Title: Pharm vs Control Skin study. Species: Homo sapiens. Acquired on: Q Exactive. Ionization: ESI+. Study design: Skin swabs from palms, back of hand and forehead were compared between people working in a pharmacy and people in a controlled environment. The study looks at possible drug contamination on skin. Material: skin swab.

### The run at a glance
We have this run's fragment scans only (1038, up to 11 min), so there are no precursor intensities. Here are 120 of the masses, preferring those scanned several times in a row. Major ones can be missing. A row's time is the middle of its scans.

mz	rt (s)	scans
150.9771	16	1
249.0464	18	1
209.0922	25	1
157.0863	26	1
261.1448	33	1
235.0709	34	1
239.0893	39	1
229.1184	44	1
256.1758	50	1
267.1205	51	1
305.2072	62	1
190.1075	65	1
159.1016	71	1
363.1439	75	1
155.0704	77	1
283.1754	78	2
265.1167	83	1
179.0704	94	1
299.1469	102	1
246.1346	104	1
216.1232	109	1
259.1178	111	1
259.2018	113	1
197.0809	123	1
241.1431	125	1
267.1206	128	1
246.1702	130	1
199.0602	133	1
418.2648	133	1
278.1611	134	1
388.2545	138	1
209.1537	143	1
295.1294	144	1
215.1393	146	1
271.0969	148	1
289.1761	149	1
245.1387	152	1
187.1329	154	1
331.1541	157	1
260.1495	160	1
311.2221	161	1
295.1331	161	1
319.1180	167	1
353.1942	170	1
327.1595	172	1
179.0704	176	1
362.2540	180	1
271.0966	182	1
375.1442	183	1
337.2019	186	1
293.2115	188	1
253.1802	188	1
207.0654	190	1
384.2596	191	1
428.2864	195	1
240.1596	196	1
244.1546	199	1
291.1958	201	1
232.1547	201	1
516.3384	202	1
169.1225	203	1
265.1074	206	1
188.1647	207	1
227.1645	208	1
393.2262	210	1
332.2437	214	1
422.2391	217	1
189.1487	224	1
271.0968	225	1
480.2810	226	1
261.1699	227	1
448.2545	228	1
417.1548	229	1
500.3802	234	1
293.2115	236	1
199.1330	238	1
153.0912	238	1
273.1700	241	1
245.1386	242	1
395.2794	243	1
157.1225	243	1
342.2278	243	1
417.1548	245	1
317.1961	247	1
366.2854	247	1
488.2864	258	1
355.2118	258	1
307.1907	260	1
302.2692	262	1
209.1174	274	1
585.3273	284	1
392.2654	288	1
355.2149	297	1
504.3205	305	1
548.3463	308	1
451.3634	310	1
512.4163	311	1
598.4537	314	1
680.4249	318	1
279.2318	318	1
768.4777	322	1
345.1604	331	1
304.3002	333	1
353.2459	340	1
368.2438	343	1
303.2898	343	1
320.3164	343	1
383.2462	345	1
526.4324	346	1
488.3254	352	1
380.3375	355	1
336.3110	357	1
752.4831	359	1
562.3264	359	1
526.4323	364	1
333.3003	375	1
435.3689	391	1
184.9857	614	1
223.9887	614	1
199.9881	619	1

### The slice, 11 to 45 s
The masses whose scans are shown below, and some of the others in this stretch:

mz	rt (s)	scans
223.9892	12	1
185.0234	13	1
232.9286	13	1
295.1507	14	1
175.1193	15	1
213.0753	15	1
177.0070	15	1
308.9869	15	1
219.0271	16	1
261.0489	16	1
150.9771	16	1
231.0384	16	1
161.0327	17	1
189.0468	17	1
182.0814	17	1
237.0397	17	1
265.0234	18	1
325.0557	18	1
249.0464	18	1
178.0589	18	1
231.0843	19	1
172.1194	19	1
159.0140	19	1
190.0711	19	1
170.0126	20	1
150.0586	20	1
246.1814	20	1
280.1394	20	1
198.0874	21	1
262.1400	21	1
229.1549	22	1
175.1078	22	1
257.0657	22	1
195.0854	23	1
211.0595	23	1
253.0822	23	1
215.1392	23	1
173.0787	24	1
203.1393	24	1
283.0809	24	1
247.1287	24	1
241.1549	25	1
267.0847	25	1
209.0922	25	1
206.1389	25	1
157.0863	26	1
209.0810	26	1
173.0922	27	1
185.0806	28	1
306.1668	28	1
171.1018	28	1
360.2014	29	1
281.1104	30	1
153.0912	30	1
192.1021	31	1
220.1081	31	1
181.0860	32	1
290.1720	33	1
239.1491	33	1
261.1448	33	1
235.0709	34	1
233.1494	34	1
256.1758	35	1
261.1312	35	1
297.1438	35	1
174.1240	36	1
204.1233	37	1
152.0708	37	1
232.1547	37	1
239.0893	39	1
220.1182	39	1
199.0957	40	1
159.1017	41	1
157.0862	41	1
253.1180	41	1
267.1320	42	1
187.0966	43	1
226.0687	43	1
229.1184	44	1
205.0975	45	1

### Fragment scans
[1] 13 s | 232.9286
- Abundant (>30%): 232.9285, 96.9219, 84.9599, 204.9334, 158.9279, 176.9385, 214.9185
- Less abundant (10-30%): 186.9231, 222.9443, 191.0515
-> Likely inorganic or metal-containing ion. Estimated probability 0.80.

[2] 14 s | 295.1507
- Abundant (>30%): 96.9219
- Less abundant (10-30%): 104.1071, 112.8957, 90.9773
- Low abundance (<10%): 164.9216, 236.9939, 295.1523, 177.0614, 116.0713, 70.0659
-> Ion formula probably C11H23N2O7+. A better scan would help confirm this. Some main peaks are unassigned, so the spectrum may be mixed.

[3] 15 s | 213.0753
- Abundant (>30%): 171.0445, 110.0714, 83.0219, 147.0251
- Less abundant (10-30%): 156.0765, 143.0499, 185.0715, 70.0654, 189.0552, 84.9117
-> Ion formula probably C6H14KN4O2+. Another ion of the same compound would help confirm this. Some main peaks are unassigned, so the spectrum may be mixed.

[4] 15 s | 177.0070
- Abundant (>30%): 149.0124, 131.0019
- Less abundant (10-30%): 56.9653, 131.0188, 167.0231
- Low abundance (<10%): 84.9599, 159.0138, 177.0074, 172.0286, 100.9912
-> Probably not a sample metabolite as such: calcium adduct ion, CaC4H9O5+. A better scan would help confirm this. Estimated probability 0.95.

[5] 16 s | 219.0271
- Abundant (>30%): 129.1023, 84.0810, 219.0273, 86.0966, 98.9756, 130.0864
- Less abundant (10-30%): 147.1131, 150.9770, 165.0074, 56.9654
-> Unknown.

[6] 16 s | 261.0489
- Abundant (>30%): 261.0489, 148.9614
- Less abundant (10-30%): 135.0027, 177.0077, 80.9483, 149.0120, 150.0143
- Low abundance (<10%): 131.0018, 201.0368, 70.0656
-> Fragments with one fitting formula: 70.0656 C4H8N+.

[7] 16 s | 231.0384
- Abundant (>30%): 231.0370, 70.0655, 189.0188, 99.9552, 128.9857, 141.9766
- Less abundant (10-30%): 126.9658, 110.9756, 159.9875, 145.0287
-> Not annotated.

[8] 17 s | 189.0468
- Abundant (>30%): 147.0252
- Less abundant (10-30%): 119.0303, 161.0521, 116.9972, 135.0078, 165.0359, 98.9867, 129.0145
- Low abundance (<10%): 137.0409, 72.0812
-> Mass differences fit CO to 161.0521.

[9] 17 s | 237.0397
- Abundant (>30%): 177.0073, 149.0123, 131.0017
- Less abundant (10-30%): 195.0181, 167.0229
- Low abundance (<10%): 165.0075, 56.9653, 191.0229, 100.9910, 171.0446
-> Likely metal adduct ion. Estimated probability 0.74.

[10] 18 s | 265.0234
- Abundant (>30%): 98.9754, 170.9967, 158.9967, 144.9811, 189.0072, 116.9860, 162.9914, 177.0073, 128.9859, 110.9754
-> Probably not a sample metabolite as such: calcium adduct ion, CaC7H13O8+. Estimated probability 0.97.

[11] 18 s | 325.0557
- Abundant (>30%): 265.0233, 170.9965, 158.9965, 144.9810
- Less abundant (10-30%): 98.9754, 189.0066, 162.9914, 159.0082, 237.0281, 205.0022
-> Unassigned.

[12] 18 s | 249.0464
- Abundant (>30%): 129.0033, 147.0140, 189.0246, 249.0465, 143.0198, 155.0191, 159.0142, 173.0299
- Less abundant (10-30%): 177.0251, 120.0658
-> Mass differences fit C2H4O2 to 189.0246.

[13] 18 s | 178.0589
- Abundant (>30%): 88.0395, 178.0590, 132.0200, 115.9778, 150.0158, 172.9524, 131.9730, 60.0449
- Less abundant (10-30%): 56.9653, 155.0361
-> Composition C6H9N3NaO2+; not identified further. A better scan would help confirm this. Some main peaks are unassigned, so the spectrum may be mixed.

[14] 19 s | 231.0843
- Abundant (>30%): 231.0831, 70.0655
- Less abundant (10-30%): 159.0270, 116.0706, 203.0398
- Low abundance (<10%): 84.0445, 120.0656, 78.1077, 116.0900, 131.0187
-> Fragments with one fitting formula: 120.0656 C4H10NO3+, 84.0445 C4H6NO+, 70.0655 C4H8N+.

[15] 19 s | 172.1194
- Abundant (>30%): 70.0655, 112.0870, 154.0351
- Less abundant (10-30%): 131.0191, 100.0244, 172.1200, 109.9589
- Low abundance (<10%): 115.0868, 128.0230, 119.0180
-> Ion formula probably C6H14N5O+. A better scan would help confirm this. Estimated probability 0.81.
Peak assignments:
m/z 70.0655 C4H8N+ loss of C2H6N4O
m/z 112.0870 C5H10N3+ loss of CH4N2O
m/z 115.0868 C5H11N2O+ loss of CH3N3
m/z 172.1200 C6H14N5O+ (precursor)

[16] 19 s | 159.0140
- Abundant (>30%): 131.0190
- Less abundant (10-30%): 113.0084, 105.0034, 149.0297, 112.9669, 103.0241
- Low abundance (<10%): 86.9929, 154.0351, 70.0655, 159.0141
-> Mass differences fit CO to 131.0190, CH2O2 to 113.0084.

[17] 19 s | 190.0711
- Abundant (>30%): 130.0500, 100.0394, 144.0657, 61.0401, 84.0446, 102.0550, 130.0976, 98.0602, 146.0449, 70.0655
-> Ion C7H12NO5+, likely [M+H]+ of C7H11NO5; structure open. Estimated probability 0.83. Likely class: Carboxylic acids and derivatives.
Structure candidates for C7H11NO5 [M+H]+, most likely first:
2-(3-oxopropylamino)butanedioic acid, O=CCCNC(CC(=O)O)C(=O)O (0.10)
CC(=O)C(=O)NC(C(=O)O)C(C)O (in silico) (0.06)
other (0.84)
Peak assignments:
m/z 70.0655 C4H8N+ loss of C3H4O5
m/z 84.0446 C4H6NO+ loss of C3H6O4
m/z 98.0602 C5H8NO+ loss of C2H4O4
m/z 100.0394 C4H6NO2+ loss of C3H6O3
m/z 102.0550 C4H8NO2+ loss of C3H4O3
m/z 130.0500 C5H8NO3+ loss of C2H4O2
m/z 144.0657 C6H10NO3+ loss of CH2O2
m/z 146.0449 C5H8NO4+ loss of C2H4O

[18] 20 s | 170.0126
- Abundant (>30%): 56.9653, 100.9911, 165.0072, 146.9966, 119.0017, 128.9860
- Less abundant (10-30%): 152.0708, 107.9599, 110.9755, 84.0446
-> Probably not a sample metabolite as such: calcium adduct ion, CaC5H8NO3+. Estimated probability 0.88.

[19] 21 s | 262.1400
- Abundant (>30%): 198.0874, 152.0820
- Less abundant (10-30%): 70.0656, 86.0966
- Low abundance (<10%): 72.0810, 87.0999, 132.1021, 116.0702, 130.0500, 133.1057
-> Ion formula probably C10H20N3O5+. Another ion of the same compound would help confirm this. Estimated probability 0.52.
Peak assignments:
m/z 70.0656 C4H8N+ loss of C6H12N2O5
m/z 72.0810 C4H10N+ loss of C6H10N2O5
m/z 86.0966 C5H12N+ loss of C5H8N2O5
m/z 116.0702 C5H10NO2+ loss of C5H10N2O3
m/z 130.0500 C5H8NO3+ loss of C5H12N2O2
m/z 132.1021 C6H14NO2+ loss of C4H6N2O3
m/z 152.0820 C7H10N3O+
m/z 198.0874 C8H12N3O3+

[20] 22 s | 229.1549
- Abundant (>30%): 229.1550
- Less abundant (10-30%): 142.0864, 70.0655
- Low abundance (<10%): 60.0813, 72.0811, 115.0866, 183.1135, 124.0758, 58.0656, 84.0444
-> [M]+ of C11H21N2O3; best candidate, uncertain: Tmap, CC(C(=O)N1CCCC1C(=O)[O-])[N+](C)(C)C. Estimated probability 0.66. Likely class: Carboxylic acids and derivatives.
Structure candidates for C11H20N2O3 [M]+, most likely first:
Tmap, CC(C(=O)N1CCCC1C(=O)[O-])[N+](C)(C)C (0.66)
other (0.34)
Peak assignments:
m/z 58.0656 C3H8N+ loss of C8H13NO3
m/z 60.0813 C3H10N+ loss of C8H11NO3
m/z 70.0655 C4H8N+ loss of C7H13NO3
m/z 72.0811 C4H10N+ loss of C7H11NO3
m/z 84.0444 C4H6NO+ loss of C7H15NO2
m/z 115.0866 C5H11N2O+ loss of C6H10O2
m/z 124.0758 C7H10NO+ loss of C4H11NO2
m/z 142.0864 C7H12NO2+ loss of C4H9NO
m/z 183.1135 C9H15N2O2+ loss of C2H6O
m/z 229.1550 C11H21N2O3+ (precursor)

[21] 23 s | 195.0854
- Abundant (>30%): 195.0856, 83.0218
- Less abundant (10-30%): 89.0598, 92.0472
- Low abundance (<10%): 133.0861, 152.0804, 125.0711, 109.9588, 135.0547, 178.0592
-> Ion C6H12N4NaO2+, likely [M+Na]+ of C6H12N4O2; structure open. Estimated probability 0.73.
Structure candidates for C6H12N4O2 [M+Na]+, most likely first:
NC(=O)NC1CCCN1C(N)=O (in silico) (0.16)
Crotonylidene diurea, CC1CC(NC(N)=O)NC(=O)N1 (0.10)
other (0.74)
Peak assignments:
m/z 89.0598 C4H9O2+ loss of C2H3N4Na
m/z 92.0472 C4H7NNa+ loss of C2H5N3O2
m/z 125.0711 C6H9N2O+ loss of H3N2NaO
m/z 152.0804 C5H11N3NaO+ loss of HNCO
m/z 195.0856 C6H12N4NaO2+ (precursor)

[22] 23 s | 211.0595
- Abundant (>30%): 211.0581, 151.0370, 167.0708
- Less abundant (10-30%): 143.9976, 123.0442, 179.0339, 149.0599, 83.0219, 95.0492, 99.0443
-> Comes out with scan 21, and together they fit one molecule, C6H12N4O2, as [M+Na]+ there and [M+K]+ here. Without that clue: Mass differences fit CH4O to 179.0339, CO2 to 167.0708. Fragments with one fitting formula: 167.0708 C9H11O3+, 123.0442 C7H7O2+, 99.0443 C5H7O2+, 95.0492 C6H7O+.

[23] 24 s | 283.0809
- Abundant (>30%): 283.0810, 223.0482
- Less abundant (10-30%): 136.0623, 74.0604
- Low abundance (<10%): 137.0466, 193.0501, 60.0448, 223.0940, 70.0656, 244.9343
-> Fragments with one fitting formula: 136.0623 C5H6N5+, 74.0604 C3H8NO+, 70.0656 C4H8N+, 60.0448 C2H6NO+.

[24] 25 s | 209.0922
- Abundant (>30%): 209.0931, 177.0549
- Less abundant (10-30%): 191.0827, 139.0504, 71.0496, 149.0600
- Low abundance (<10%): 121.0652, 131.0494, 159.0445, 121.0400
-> Composition C10H13N2O3+; not identified further. Estimated probability 1.00.
Peak assignments:
m/z 71.0496 C4H7O+ loss of C6H6N2O2
m/z 121.0400 C6H5N2O+ loss of C4H8O2
m/z 121.0652 C8H9O+ loss of C2H4N2O2
m/z 131.0494 C9H7O+ loss of CH6N2O2
m/z 139.0504 C6H7N2O2+ loss of C4H6O
m/z 149.0600 C9H9O2+ loss of CH4N2O
m/z 191.0827 C10H11N2O2+ loss of H2O
m/z 209.0931 C10H13N2O3+ (precursor)

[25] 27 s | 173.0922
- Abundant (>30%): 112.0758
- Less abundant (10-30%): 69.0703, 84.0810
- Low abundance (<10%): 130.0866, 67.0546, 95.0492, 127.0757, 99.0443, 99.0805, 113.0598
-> Ion C7H13N2O3+, likely [M+H]+ of C7H12N2O3; structure open. Estimated probability 0.81.
Peak assignments:
m/z 67.0546 C5H7+ loss of C2H6N2O3
m/z 69.0703 C5H9+ loss of C2H4N2O3
m/z 84.0810 C5H10N+ loss of C2H3NO3
m/z 95.0492 C6H7O+ loss of CH6N2O2
m/z 99.0443 C5H7O2+ loss of C2H6N2O
m/z 99.0805 C6H11O+ loss of CH2N2O2
m/z 112.0758 C6H10NO+ loss of CH3NO2
m/z 113.0598 C6H9O2+ loss of CH4N2O
m/z 130.0866 C6H12NO2+ loss of HNCO

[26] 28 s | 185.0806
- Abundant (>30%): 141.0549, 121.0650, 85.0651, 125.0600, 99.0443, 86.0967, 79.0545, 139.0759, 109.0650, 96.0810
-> Mass differences fit CH2O2 to 139.0759, C2H4O2 to 125.0600, CH2O2 + H2O to 121.0650. Fragments with one fitting formula: 141.0549 C7H9O3+, 139.0759 C8H11O2+, 125.0600 C7H9O2+, 121.0650 C8H9O+, 109.0650 C7H9O+, 99.0443 C5H7O2+, 85.0651 C5H9O+, 79.0545 C6H7+.

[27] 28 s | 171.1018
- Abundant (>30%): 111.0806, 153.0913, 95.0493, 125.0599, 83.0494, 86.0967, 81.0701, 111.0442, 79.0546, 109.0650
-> Mass differences fit H2O to 153.0913, C2H6O to 125.0599, C2H4O2 to 111.0806. Fragments with one fitting formula: 153.0913 C9H13O2+, 125.0599 C7H9O2+, 111.0806 C7H11O+, 111.0442 C6H7O2+, 109.0650 C7H9O+, 95.0493 C6H7O+, 83.0494 C5H7O+, 81.0701 C6H9+, 79.0546 C6H7+.

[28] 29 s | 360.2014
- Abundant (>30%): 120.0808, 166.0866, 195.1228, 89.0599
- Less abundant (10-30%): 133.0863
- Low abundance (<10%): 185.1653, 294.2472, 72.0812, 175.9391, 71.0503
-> Candidate ion formulas, none certain: C17H30NO7+, score 0.61. Assuming C17H30NO7+: assigned product ions: 195.1228 C8H19O5+, 166.0866 C9H12NO2+, 133.0863 C6H13O3+, 89.0599 C4H9O2+.

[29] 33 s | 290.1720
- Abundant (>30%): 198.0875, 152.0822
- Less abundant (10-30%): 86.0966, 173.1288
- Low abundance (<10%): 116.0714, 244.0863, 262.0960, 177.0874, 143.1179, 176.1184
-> Fragments with one fitting formula: 173.1288 C8H17N2O2+, 143.1179 C7H15N2O+, 86.0966 C5H12N+.

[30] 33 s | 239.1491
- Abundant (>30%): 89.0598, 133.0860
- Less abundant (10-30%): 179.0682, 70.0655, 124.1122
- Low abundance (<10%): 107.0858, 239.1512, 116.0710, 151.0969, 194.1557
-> Fragments with one fitting formula: 133.0860 C6H13O3+, 124.1122 C8H14N+, 89.0598 C4H9O2+, 70.0655 C4H8N+.

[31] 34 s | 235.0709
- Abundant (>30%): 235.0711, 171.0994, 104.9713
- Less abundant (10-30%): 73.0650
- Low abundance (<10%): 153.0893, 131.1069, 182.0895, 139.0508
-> Ion formula probably C11H11N2O4+. May be an in-source fragment.

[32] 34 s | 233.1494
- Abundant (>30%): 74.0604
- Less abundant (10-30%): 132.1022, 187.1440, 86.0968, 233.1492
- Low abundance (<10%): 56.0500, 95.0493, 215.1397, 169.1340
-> Ion C10H21N2O4+, likely [M+H]+ of C10H20N2O4; structure open. Estimated probability 0.99. Likely class: Carboxylic acids and derivatives.
Peak assignments:
m/z 56.0500 C3H6N+ loss of C7H15NO4
m/z 74.0604 C3H8NO+ loss of C7H13NO3
m/z 86.0968 C5H12N+ loss of C5H9NO4
m/z 95.0493 C6H7O+
m/z 132.1022 C6H14NO2+ loss of C4H7NO2
m/z 187.1440 C9H19N2O2+ loss of CH2O2
m/z 215.1397 C10H19N2O3+ loss of H2O
m/z 233.1492 C10H21N2O4+ (precursor)

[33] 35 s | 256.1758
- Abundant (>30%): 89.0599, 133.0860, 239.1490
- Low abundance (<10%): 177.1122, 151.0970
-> C10H22O6, seen as [M+NH4]+; assigned to pentaethylene glycol, OCCOCCOCCOCCOCCO. Estimated probability 0.91. Likely class: Organooxygen compounds.
Structure candidates for C10H22O6 [M+NH4]+, most likely first:
pentaethylene glycol, OCCOCCOCCOCCOCCO (0.91)
other (0.09)
Peak assignments:
m/z 89.0599 C4H9O2+
m/z 133.0860 C6H13O3+
m/z 151.0970 C6H15O4+ loss of C4H11NO2
m/z 177.1122 C8H17O4+
m/z 239.1490 C10H23O6+ loss of NH3

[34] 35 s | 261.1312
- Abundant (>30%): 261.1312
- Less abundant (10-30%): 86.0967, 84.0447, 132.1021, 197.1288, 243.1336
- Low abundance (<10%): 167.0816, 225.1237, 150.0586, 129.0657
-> Elutes with scan 33, and the two masses fit one molecule, C10H22O6, as [M+NH4]+ there and [M+Na]+ here. Going by this scan only: Fragments with one fitting formula: 167.0816 C8H11N2O2+, 132.1021 C6H14NO2+, 129.0657 C5H9N2O2+, 86.0967 C5H12N+, 84.0447 C4H6NO+.

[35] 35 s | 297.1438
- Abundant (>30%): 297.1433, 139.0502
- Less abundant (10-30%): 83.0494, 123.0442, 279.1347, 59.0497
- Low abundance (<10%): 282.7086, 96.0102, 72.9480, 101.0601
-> Ion formula probably C14H21N2O5+. A better scan would help confirm this. Estimated probability 0.74.
Peak assignments:
m/z 59.0497 C3H7O+
m/z 83.0494 C5H7O+
m/z 101.0601 C5H9O2+ loss of C9H12N2O3
m/z 123.0442 C7H7O2+ loss of C7H14N2O3
m/z 139.0502 C6H7N2O2+ loss of C8H14O3
m/z 279.1347 C14H19N2O4+ loss of H2O
m/z 297.1433 C14H21N2O5+ (precursor)

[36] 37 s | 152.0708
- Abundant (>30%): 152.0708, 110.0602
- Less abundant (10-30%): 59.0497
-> Composition C8H10NO2+; not identified further. Estimated probability 1.00.
Peak assignments:
m/z 59.0497 C3H7O+ loss of C5H3NO
m/z 110.0602 C6H8NO+ loss of C2H2O
m/z 152.0708 C8H10NO2+ (precursor)

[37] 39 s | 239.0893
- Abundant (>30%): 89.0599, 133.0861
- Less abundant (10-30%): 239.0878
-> Ion C10H16NaO5+, likely [M+Na]+ of C10H16O5; structure open. A better scan would help confirm this. Estimated probability 0.70.
Peak assignments:
m/z 89.0599 C4H9O2+ loss of C6H7NaO3
m/z 133.0861 C6H13O3+ loss of C4H3NaO2
m/z 239.0878 C10H16NaO5+ (precursor)

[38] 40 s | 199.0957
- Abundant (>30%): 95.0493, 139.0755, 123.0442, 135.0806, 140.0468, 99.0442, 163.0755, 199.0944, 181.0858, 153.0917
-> Ion C10H15O4+, likely [M+H]+ of C10H14O4; structure open. Estimated probability 0.85.
Peak assignments:
m/z 95.0493 C6H7O+ loss of C4H8O3
m/z 99.0442 C5H7O2+ loss of C5H8O2
m/z 123.0442 C7H7O2+ loss of C3H8O2
m/z 135.0806 C9H11O+ loss of CH2O2 + H2O
m/z 139.0755 C8H11O2+ loss of C2H4O2
m/z 140.0468 C7H8O3+•
m/z 153.0917 C9H13O2+ loss of CH2O2
m/z 163.0755 C10H11O2+ loss of 2 H2O
m/z 181.0858 C10H13O3+ loss of H2O
m/z 199.0944 C10H15O4+ (precursor)

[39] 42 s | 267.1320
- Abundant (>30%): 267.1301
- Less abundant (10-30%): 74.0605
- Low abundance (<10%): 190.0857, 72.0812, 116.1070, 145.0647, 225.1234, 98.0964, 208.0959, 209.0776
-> Fragments with one fitting formula: 145.0647 C10H9O+, 116.1070 C6H14NO+, 98.0964 C6H12N+, 74.0605 C3H8NO+, 72.0812 C4H10N+.

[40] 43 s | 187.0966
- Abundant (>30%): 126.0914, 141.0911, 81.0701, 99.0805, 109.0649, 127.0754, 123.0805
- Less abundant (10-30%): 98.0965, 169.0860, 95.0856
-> Ion C9H15O4+, likely [M+H]+ of C9H14O4; structure open. Estimated probability 0.93.
Peak assignments:
m/z 81.0701 C6H9+ loss of C3H6O4
m/z 95.0856 C7H11+ loss of C2H4O4
m/z 99.0805 C6H11O+ loss of C3H4O3
m/z 109.0649 C7H9O+ loss of C2H6O3
m/z 123.0805 C8H11O+ loss of CH2O2 + H2O
m/z 127.0754 C7H11O2+ loss of C2H4O2
m/z 141.0911 C8H13O2+ loss of CH2O2
m/z 169.0860 C9H13O3+ loss of H2O

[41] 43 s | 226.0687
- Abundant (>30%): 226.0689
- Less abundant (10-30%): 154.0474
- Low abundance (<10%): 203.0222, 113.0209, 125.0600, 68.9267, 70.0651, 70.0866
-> Ion formula probably C8H13NNaO5+. A better scan would help confirm this. Estimated probability 0.85.
Peak assignments:
m/z 70.0651 C4H8N+ loss of C4H5NaO5
m/z 113.0209 C3H6NaO3+ loss of C5H7NO2
m/z 125.0600 C7H9O2+ loss of CH4NNaO3
m/z 154.0474 C5H9NNaO3+ loss of C3H4O2
m/z 226.0689 C8H13NNaO5+ (precursor)

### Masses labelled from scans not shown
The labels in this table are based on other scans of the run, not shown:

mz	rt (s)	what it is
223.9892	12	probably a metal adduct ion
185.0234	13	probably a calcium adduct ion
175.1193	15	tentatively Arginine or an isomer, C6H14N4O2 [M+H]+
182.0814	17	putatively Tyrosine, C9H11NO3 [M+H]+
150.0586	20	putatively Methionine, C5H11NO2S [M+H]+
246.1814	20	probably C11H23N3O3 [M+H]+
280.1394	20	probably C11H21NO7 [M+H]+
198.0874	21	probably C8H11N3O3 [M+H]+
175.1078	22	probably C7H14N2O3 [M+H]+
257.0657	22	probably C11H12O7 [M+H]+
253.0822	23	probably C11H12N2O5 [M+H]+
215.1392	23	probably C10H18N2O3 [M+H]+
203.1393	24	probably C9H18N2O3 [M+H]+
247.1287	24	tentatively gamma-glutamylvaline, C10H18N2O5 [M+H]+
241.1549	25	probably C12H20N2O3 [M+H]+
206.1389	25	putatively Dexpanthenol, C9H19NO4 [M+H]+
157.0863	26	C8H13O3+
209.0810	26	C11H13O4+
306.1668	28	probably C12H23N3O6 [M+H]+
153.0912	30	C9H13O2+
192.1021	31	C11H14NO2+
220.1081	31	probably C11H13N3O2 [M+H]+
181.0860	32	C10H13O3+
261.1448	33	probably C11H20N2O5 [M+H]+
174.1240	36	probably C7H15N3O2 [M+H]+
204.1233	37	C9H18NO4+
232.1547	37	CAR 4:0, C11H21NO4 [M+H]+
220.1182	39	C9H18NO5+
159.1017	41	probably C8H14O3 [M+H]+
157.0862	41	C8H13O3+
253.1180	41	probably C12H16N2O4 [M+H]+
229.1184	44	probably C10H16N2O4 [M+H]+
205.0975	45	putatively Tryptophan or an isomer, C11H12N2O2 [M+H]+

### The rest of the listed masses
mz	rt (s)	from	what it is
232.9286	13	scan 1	probably an inorganic or metal-containing ion
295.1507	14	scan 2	tentatively C11H23N2O7+ (the spectrum may be mixed)
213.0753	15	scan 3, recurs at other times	tentatively C6H14KN4O2+ (the spectrum may be mixed) (perhaps background, or a peak's tail)
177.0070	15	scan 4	probably a calcium adduct ion
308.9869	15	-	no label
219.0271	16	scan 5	no label
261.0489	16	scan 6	no label
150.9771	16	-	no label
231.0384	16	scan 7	no label
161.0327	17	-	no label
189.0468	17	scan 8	no label
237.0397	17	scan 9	probably a metal adduct ion
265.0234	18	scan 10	probably a calcium adduct ion
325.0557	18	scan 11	no label
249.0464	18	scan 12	no label
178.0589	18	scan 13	probably C6H9N3NaO2+ (the spectrum may be mixed)
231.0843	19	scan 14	no label
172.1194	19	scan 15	tentatively C6H14N5O+
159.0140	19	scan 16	no label
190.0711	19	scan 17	probably C7H11NO5 [M+H]+
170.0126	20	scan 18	probably a calcium adduct ion
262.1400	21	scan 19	tentatively C10H20N3O5+
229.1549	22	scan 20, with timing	tentatively Tmap, C11H21N2O3 [M]+, though it may just be [M+H-NH3]+ of the molecule that gives 246.1814 (C11H23N3O3)
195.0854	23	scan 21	probably C6H12N4O2 [M+Na]+
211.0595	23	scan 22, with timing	probably [M+K]+ of the molecule that gives 195.0854 (C6H12N4O2)
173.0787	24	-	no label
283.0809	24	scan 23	no label
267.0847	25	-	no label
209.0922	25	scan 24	C10H13N2O3+
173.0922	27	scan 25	probably C7H12N2O3 [M+H]+
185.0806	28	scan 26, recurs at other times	no label (perhaps background, or a peak's tail)
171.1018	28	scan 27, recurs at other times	no label (perhaps background, or a peak's tail)
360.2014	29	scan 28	no label
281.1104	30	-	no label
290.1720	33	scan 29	no label
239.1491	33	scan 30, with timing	probably [M+H]+ of the molecule that gives 256.1758 (pentaethylene glycol), usually a lab contaminant
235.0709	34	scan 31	tentatively C11H11N2O4+
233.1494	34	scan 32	probably C10H20N2O4 [M+H]+
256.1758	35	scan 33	pentaethylene glycol, C10H22O6 [M+NH4]+, usually a lab contaminant
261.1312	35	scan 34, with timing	probably [M+Na]+ of the molecule that gives 256.1758 (pentaethylene glycol), usually a lab contaminant
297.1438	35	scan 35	tentatively C14H21N2O5+
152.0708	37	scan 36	C8H10NO2+
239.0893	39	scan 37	probably C10H16O5 [M+Na]+
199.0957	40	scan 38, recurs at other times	probably C10H14O4 [M+H]+ (perhaps background, or a peak's tail)
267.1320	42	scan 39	no label
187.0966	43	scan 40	probably C9H14O4 [M+H]+
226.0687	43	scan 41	tentatively C8H13NNaO5+

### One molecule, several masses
- At 23 s, 2 masses probably come from one molecule, C6H12N4O2: 195.0854 [M+Na]+ and 211.0595 [M+K]+.
- At 35 s, 3 masses probably come from one molecule, pentaethylene glycol (C10H22O6), usually a lab contaminant: 256.1758 [M+NH4]+, 239.1491 [M+H]+ and 261.1312 [M+Na]+.